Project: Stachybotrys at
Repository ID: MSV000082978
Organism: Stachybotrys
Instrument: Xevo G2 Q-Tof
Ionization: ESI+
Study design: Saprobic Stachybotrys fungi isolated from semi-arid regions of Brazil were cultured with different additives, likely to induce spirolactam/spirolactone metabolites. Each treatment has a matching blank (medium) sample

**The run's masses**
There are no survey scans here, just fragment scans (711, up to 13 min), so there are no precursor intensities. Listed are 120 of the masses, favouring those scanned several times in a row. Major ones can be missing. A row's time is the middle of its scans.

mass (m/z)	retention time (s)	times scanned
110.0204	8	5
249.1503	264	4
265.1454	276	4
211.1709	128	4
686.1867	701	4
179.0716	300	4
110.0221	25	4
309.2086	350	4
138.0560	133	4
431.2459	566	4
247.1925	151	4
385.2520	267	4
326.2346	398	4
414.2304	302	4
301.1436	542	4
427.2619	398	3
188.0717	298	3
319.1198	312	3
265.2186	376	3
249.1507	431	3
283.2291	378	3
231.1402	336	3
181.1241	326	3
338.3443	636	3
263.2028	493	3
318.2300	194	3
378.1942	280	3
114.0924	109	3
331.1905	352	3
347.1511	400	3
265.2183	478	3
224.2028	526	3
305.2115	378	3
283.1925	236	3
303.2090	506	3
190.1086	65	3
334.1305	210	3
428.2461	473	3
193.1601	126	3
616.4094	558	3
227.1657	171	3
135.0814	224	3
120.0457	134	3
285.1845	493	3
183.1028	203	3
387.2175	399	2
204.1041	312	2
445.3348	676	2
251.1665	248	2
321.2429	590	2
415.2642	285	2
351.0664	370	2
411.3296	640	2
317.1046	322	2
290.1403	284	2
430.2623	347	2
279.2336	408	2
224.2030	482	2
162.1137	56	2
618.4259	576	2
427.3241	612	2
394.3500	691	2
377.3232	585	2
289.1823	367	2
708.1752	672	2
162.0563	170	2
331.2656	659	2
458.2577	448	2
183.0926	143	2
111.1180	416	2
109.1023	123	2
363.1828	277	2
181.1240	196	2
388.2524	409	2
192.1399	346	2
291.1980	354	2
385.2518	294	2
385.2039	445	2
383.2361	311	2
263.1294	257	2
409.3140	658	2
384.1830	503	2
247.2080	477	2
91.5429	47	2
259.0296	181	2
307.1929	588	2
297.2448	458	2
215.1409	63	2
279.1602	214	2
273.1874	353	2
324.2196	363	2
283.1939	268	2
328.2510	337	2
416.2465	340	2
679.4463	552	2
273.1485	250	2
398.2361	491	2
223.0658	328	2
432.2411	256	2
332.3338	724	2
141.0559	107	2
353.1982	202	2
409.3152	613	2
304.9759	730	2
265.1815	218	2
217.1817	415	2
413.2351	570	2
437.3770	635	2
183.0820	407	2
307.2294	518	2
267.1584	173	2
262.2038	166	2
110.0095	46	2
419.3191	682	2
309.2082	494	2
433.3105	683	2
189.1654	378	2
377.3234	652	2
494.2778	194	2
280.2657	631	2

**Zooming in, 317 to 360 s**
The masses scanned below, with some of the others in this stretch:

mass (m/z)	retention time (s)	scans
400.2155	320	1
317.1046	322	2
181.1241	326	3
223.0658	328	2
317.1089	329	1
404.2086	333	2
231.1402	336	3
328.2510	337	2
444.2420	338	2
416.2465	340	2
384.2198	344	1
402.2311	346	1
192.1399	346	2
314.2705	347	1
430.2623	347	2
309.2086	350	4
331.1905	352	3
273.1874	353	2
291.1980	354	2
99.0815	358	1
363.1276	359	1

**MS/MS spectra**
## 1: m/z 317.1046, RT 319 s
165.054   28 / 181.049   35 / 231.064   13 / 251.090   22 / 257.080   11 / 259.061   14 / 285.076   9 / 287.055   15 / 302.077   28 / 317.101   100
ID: Ion C17H17O6+, likely [M+H]+ of C17H16O6; structure open.
Possible structures for C17H16O6 [M+H]+ (probability): Dechlorodehydrogriseofulvin, COC1=CC(=O)C=C(C)C12Oc1cc(OC)cc(OC)c1C2=O: 12%; none of these: 88%
Peaks: 165.054 C9H9O3+; 181.049 C9H9O4+; 231.064 C13H11O4+ (C4H6O2 lost); 251.090 C13H15O5+ (C4H2O lost); 257.080 C15H13O4+ (C2H4O2 lost); 259.061 C14H11O5+ (C3H6O lost); 285.076 C16H13O5+ (CH4O lost); 287.055 C15H11O6+ (C2H6 lost); 302.077 C16H14O6+•; 317.101 precursor

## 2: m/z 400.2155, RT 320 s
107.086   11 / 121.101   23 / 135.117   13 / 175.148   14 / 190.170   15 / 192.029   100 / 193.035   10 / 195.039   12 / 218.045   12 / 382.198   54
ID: Ion formula probably C23H30NO5+.
Possible structures for C23H29NO5 [M+H]+ (probability): Chartarlactam A, CC1CCC2C(C)(C)C(O)CCC2(C)C12Cc1c(O)cc3c(c1O2)C(=O)NC3=O: 20%; Spirodihydrobenzofuranlactam V, CC1CCC2C(C)(C)C(O)CCC2(C)C12Cc1c(cc3c(c1O)C(=O)N=C3O)O2: 6%; none of these: 74%
Peaks: 107.086 C8H11+; 121.101 C9H13+; 135.117 C10H15+; 175.148 C13H19+; 192.029 C9H6NO4+; 218.045 C11H8NO4+; 382.198 C23H28NO4+ (H2O lost)

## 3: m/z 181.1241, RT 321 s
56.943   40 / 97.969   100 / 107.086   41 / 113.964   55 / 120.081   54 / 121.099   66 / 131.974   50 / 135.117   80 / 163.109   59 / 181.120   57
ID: Neutral losses: CH2O2 to 135.117. Small ions: 135.117 C10H15+, 107.086 C8H11+. Formula: undetermined. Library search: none.

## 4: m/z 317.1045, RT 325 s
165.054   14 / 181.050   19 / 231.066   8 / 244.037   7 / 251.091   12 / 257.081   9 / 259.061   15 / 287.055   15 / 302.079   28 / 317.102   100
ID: Ion C17H17O6+, likely [M+H]+ of C17H16O6; structure open.
Possible structures for C17H16O6 [M+H]+ (probability): Dechlorodehydrogriseofulvin, COC1=CC(=O)C=C(C)C12Oc1cc(OC)cc(OC)c1C2=O: 12%; none of these: 88%
Peaks: 165.054 C9H9O3+; 181.050 C9H9O4+; 231.066 C13H11O4+ (C4H6O2 lost); 244.037 C13H8O5+•; 251.091 C13H15O5+ (C4H2O lost); 257.081 C15H13O4+ (C2H4O2 lost); 259.061 C14H11O5+ (C3H6O lost); 287.055 C15H11O6+ (C2H6 lost); 302.079 C16H14O6+•; 317.102 precursor

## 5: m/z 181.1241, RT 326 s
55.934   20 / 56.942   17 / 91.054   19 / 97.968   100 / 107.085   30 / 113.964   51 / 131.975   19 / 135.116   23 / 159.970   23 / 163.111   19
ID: Composition C11H17O2+; not identified further. Some main peaks are unassigned, so the spectrum may be mixed.

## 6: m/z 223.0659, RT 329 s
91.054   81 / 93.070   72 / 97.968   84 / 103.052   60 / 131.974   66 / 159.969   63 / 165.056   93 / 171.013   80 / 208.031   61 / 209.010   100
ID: Formula: undetermined. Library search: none.

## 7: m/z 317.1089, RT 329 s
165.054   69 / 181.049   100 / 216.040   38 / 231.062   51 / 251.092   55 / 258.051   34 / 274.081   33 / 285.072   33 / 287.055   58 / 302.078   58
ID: Formula: undetermined. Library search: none.

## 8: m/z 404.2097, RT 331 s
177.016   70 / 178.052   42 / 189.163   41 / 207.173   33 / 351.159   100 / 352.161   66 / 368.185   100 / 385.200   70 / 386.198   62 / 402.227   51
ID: Ion formula probably C22H30NO6+.

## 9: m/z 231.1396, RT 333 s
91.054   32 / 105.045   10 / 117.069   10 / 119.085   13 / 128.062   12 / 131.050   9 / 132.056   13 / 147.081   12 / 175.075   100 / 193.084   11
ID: Composition C15H19O2+; not identified further.
Peaks: 91.054 C7H7+; 117.069 C9H9+; 119.085 C9H11+; 128.062 C10H8+•; 131.050 C9H7O+; 132.056 C9H8O+•; 147.081 C10H11O+ (C5H8O lost); 175.075 C11H11O2+ (C4H8 lost)

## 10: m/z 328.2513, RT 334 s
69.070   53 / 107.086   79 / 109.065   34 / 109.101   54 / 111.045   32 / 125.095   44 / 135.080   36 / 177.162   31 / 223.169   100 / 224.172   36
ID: Composition C18H34NO4+; not identified further.
Peaks: 69.070 C5H9+; 107.086 C8H11+; 109.065 C7H9O+; 109.101 C8H13+; 111.045 C6H7O2+; 125.095 C8H13O+; 135.080 C9H11O+; 177.162 C13H21+; 223.169 C14H23O2+

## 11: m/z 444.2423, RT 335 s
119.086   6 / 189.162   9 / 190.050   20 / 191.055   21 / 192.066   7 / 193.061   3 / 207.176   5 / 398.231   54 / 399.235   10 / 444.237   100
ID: Ion C25H34NO6+, likely [M+H]+ of C25H33NO6; structure open. This scan alone may not settle the call.
Peaks: 190.050 C10H8NO3+; 191.055 C7H11O6+; 192.066 C10H10NO3+; 398.231 C24H32NO4+ (CH2O2 lost); 444.237 precursor

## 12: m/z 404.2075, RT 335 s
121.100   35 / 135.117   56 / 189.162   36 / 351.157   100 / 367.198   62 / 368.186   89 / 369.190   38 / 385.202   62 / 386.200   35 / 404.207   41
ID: Ion formula probably C22H30NO6+. This scan alone may not settle the call.

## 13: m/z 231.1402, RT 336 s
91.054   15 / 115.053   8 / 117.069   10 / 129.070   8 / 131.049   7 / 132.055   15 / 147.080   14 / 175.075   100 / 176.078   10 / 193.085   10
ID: Composition C15H19O2+; not identified further.
Peaks: 91.054 C7H7+; 115.053 C9H7+; 117.069 C9H9+; 129.070 C10H9+; 131.049 C9H7O+; 147.080 C10H11O+ (C5H8O lost); 175.075 C11H11O2+ (C4H8 lost)

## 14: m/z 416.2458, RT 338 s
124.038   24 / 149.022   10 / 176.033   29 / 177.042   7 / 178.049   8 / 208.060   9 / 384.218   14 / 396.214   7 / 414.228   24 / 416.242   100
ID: Ion formula probably C24H34NO5+.
Possible structures for C24H33NO5 [M+H]+ (probability): COC1NC(=O)c2cc(O)c3c(c21)OC12CCC(O)C(C)(C)C1CCC(C)C2(C)C3: 29%; CJ-16, COC12C=C(C(=O)C3C(C)C(C)=CC4(C)CC(C)CCC34)C(=O)N1CCC2C(=O)O: 6%; none of these: 65%
Peaks: 124.038 C6H6NO2+; 176.033 C9H6NO3+; 177.042 C9H7NO3+•; 178.049 C9H8NO3+; 208.060 C10H10NO4+; 384.218 C23H30NO4+ (CH4O lost); 416.242 precursor

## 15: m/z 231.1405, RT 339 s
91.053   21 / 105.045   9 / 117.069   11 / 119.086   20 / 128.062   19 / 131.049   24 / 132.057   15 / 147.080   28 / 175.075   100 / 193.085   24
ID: Composition C15H19O2+; not identified further.
Peaks: 91.053 C7H7+; 117.069 C9H9+; 119.086 C9H11+; 128.062 C10H8+•; 131.049 C9H7O+; 132.057 C9H8O+•; 147.080 C10H11O+ (C5H8O lost); 175.075 C11H11O2+ (C4H8 lost)

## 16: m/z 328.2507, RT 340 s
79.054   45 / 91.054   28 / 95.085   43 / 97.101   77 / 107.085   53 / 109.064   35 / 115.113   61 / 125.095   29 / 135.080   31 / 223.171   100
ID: Ion C18H34NO4+, likely [M+NH4]+ of C18H30O4; structure open.
Peaks: 79.054 C6H7+; 91.054 C7H7+; 95.085 C7H11+; 97.101 C7H13+; 107.085 C8H11+; 109.064 C7H9O+; 125.095 C8H13O+; 135.080 C9H11O+

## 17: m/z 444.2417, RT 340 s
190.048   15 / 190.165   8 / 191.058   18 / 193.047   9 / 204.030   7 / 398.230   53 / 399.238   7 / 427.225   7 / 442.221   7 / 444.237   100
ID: Ion formula probably C25H34NO6+.
Peaks: 191.058 C10H9NO3+•; 398.230 C24H32NO4+ (CH2O2 lost); 399.238 C24H33NO4+•; 444.237 precursor

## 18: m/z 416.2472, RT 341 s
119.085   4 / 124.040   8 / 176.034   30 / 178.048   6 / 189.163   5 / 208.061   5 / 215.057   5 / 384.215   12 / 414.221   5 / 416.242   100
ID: Ion C24H34NO5+, likely [M+H]+ of C24H33NO5; structure open.
Possible structures for C24H33NO5 [M+H]+ (probability): COC1NC(=O)c2cc(O)c3c(c21)OC1(C3)C(C)CCC2C(C)(C)C(O)CCC21C (in silico): 13%; COC1NC(=O)c2cc(O)c3c(c21)OC12CCC(O)C(C)(C)C1CCC(C)C2(C)C3: 5%; none of these: 82%
Peaks: 119.085 C9H11+; 124.040 C6H6NO2+; 176.034 C9H6NO3+; 189.163 C14H21+; 208.061 C10H10NO4+; 215.057 C12H9NO3+•; 384.215 C23H30NO4+ (CH4O lost); 416.242 precursor

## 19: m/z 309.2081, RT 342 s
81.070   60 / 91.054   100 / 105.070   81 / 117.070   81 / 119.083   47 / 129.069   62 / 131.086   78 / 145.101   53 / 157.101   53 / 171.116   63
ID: Ion formula probably C18H29O4+.
Peaks: 81.070 C6H9+; 91.054 C7H7+; 105.070 C8H9+; 117.070 C9H9+; 129.069 C10H9+; 131.086 C10H11+; 145.101 C11H13+; 157.101 C12H13+

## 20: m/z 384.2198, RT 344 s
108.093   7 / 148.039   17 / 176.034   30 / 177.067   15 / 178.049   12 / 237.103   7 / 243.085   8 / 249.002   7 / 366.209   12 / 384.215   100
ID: Ion formula probably C23H30NO4+.

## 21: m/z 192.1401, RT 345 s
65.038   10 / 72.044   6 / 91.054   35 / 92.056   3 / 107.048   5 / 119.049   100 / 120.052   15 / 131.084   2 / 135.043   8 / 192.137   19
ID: Composition C12H18NO+; not identified further.
Peaks: 65.038 C5H5+; 72.044 C3H6NO+; 91.054 C7H7+; 107.048 C7H7O+ (C5H11N lost); 119.049 C8H7O+ (C4H11N lost); 192.137 precursor

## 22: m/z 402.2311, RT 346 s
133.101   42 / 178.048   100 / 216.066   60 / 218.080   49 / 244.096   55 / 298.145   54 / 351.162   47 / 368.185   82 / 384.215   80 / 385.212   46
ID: Ion C23H32NO5+, likely [M+H]+ of C23H31NO5; structure open.
Possible structures for C23H31NO5 [M+H]+ (probability): Chartarlactam J, CC1CCC2C(C)(C)C(O)C(O)CC2(C)C12Cc1c(O)cc3c(c1O2)CN=C3O: 9%; Chartarutine E, CC(=CCCC1(C)C=Cc2c(cc3c(c2O)CNC3=O)O1)CCC(O)C(C)(C)O: 5%; Chartarutine F, CC(=CCCC1(C)C=Cc2c(O)cc3c(c2O1)CNC3=O)CCC(O)C(C)(C)O: 5%; none of these: 81%
Peaks: 133.101 C10H13+; 178.048 C9H8NO3+; 216.066 C12H10NO3+; 218.080 C12H12NO3+; 244.096 C14H14NO3+; 298.145 C18H20NO3+; 368.185 C22H26NO4+; 384.215 C23H30NO4+ (H2O lost)

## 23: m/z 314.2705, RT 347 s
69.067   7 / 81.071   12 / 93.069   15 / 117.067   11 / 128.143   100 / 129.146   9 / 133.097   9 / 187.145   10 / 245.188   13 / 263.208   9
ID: Ion formula probably C18H36NO3+.
Peaks: 81.071 C6H9+; 93.069 C7H9+; 128.143 C8H18N+

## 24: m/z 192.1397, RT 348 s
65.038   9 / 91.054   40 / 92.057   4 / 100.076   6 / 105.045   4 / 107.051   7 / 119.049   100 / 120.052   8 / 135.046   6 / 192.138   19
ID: Composition C12H18NO+; not identified further.
Peaks: 65.038 C5H5+; 91.054 C7H7+; 100.076 C5H10NO+ (C7H8 lost); 119.049 C8H7O+ (C4H11N lost); 192.138 precursor

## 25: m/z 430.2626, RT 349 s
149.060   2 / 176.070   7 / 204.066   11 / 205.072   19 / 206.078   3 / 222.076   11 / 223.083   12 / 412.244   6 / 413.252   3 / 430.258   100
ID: [M+H]+ of C25H35NO5; probably Stachybotramide, CC1CCC2C(C)(C)C(O)CCC2(C)C12Cc1c(O)cc3c(c1O2)CN(CCO)C3=O or a near isomer.
Possible structures for C25H35NO5 [M+H]+ (probability): Stachybotramide, CC1CCC2C(C)(C)C(O)CCC2(C)C12Cc1c(O)cc3c(c1O2)CN(CCO)C3=O: 23%; Stachybotrin, CC1CCC2C(C)(C)C(O)CCC2(C)C12Cc1c(O)cc(C3=NCCO3)c(CO)c1O2: 8%; Chartarlactam H, CC1CCC2C(C)(C)C(O)CCC2(C)C12Cc1c(O)cc3c(c1O2)C(=O)N(CCO)C3: 5%; Spirodihydrobenzofuranlactam II, CC1CCC2C(C)(C)C(O)CCC2(C)C12Cc1c(cc3c(c1O)CN(CCO)C3=O)O2: 5%; none of these: 59%
Peaks: 149.060 C9H9O2+; 176.070 C10H10NO2+; 204.066 C11H10NO3+; 205.072 C11H11NO3+•; 222.076 C11H12NO4+; 223.083 C11H13NO4+•; 430.258 precursor

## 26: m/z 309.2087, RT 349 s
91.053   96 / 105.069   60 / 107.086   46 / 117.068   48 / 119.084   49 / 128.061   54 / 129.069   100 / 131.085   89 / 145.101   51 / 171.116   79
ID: Ion formula probably C18H29O4+.
Peaks: 91.053 C7H7+; 105.069 C8H9+; 107.086 C8H11+; 128.061 C10H8+•; 129.069 C10H9+; 131.085 C10H11+; 145.101 C11H13+

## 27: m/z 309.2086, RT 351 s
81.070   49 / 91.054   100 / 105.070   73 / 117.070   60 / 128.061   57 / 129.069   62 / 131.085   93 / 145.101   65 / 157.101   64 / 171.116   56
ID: Ion formula probably C18H29O4+.
Peaks: 81.070 C6H9+; 91.054 C7H7+; 105.070 C8H9+; 117.070 C9H9+; 128.061 C10H8+•; 129.069 C10H9+; 131.085 C10H11+; 145.101 C11H13+; 157.101 C12H13+

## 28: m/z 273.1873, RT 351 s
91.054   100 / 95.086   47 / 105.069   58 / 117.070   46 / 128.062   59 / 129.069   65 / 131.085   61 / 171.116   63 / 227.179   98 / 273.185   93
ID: Composition C18H25O2+; not identified further.
Peaks: 91.054 C7H7+; 95.086 C7H11+; 105.069 C8H9+; 117.070 C9H9+; 128.062 C10H8+•; 129.069 C10H9+; 131.085 C10H11+; 171.116 C13H15+; 227.179 C17H23+ (CH2O2 lost); 273.185 precursor

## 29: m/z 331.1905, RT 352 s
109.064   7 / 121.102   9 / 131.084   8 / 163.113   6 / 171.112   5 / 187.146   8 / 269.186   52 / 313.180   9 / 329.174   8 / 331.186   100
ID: Ion formula probably C18H28NaO4+.
Peaks: 109.064 C7H9O+; 131.084 C10H11+; 269.186 C17H26NaO+ (CH2O3 lost); 331.186 precursor

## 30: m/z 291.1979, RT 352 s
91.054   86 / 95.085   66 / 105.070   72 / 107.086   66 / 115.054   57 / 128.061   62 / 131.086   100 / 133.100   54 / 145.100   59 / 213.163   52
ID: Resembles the [M+H-H2O]+ spectrum of [12-hydroxy-6-(hydroxymethyl)-10-methyl-2-(4-methylpent-3-enyl)dodeca-2,6,10-trienyl] acetate (CC(=O)OCC(=CCCC(=CCCC(C)=CCO)CO)CCC=C(C)C, m/z 347.2581); the precursor differs by -C4H8. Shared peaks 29, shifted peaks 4. Ion formula C18H27O3+. The scaffold is a hypothesis.
Peaks: 91.054 C7H7+; 95.085 C7H11+; 105.070 C8H9+; 107.086 C8H11+; 115.054 C9H7+; 128.061 C10H8+•; 131.086 C10H11+; 133.100 C10H13+; 213.163 C16H21+ (C2H6O3 lost)

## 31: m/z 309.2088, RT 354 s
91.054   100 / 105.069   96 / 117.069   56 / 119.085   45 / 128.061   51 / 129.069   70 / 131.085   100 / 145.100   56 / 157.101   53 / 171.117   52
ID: Ion formula probably C18H29O4+.
Peaks: 91.054 C7H7+; 105.069 C8H9+; 117.069 C9H9+; 119.085 C9H11+; 128.061 C10H8+•; 129.069 C10H9+; 131.085 C10H11+; 145.100 C11H13+; 157.101 C12H13+

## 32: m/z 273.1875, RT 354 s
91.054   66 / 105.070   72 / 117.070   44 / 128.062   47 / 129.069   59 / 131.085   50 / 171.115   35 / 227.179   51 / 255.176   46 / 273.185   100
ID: Composition C18H25O2+; not identified further.
Peaks: 91.054 C7H7+; 105.070 C8H9+; 117.070 C9H9+; 128.062 C10H8+•; 129.069 C10H9+; 131.085 C10H11+; 227.179 C17H23+ (CH2O2 lost); 273.185 precursor

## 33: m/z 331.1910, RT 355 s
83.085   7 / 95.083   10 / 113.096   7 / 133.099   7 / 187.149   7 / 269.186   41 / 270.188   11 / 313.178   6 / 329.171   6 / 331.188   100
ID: Ion C18H28NaO4+, likely [M+Na]+ of C18H28O4; structure open.
Possible structures for C18H28O4 [M+Na]+ (probability): 5-O-Methylembelin, CCCCCCCCCCCC1=C(O)C(=O)C=C(OC)C1=O: 24%; 3-dodecyl-2,5-dihydroxycyclohexa-2,5-diene-1,4-dione, CCCCCCCCCCCCC1=C(O)C(=O)C=C(O)C1=O: 5%; CC1C=CC2=CCCCC2C1CCC(O)CC(O)CC(=O)O: 3%; none of these: 68%
Peaks: 83.085 C6H11+; 113.096 C7H13O+; 269.186 C17H26NaO+ (CH2O3 lost); 313.178 C18H26NaO3+ (H2O lost); 331.188 precursor

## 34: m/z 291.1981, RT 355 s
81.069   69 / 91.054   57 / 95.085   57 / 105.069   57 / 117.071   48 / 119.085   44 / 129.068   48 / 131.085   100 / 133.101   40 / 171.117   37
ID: Level 3: related to the [M+H-H2O]+ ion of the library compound, CC(=CC1CCC(C)C2CCC3(C)OC123)C(=O)O, with +C3H6O (+58.0419 Da). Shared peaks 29, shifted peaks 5. Ion formula C18H27O3+. The formula is firmer than the structure.
Peaks: 81.069 C6H9+; 91.054 C7H7+; 95.085 C7H11+; 105.069 C8H9+; 119.085 C9H11+; 129.068 C10H9+; 131.085 C10H11+; 133.101 C10H13+

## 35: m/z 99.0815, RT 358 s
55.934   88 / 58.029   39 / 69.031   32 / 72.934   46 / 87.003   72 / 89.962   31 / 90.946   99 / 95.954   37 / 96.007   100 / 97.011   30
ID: Formula: undetermined. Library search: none.

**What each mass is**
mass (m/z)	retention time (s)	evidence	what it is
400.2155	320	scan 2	tentatively C23H30NO5+
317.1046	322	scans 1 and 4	probably C17H16O6 [M+H]+
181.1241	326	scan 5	probably C11H17O2+ (the spectrum may be mixed)
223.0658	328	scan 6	unassigned
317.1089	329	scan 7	unassigned
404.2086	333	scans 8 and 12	tentatively C22H30NO6+
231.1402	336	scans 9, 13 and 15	C15H19O2+
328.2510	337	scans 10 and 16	probably C18H30O4 [M+NH4]+
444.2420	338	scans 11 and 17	probably C25H33NO6 [M+H]+
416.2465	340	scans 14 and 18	probably C24H33NO5 [M+H]+
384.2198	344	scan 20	tentatively C23H30NO4+
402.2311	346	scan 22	probably C23H31NO5 [M+H]+
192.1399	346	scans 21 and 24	C12H18NO+
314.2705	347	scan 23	tentatively C18H36NO3+
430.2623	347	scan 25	likely Stachybotramide or an isomer, C25H35NO5 [M+H]+
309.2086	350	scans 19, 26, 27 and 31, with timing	probably [M+H]+ of the molecule that gives 331.1905 (C18H28O4)
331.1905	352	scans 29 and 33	probably C18H28O4 [M+Na]+
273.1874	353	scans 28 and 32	C18H25O2+
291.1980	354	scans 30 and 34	C18H27O3+
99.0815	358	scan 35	unassigned
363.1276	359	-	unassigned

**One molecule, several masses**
- At 352 s, 2 masses probably come from one molecule, C18H28O4: 331.1905 [M+Na]+ and 309.2086 [M+H]+.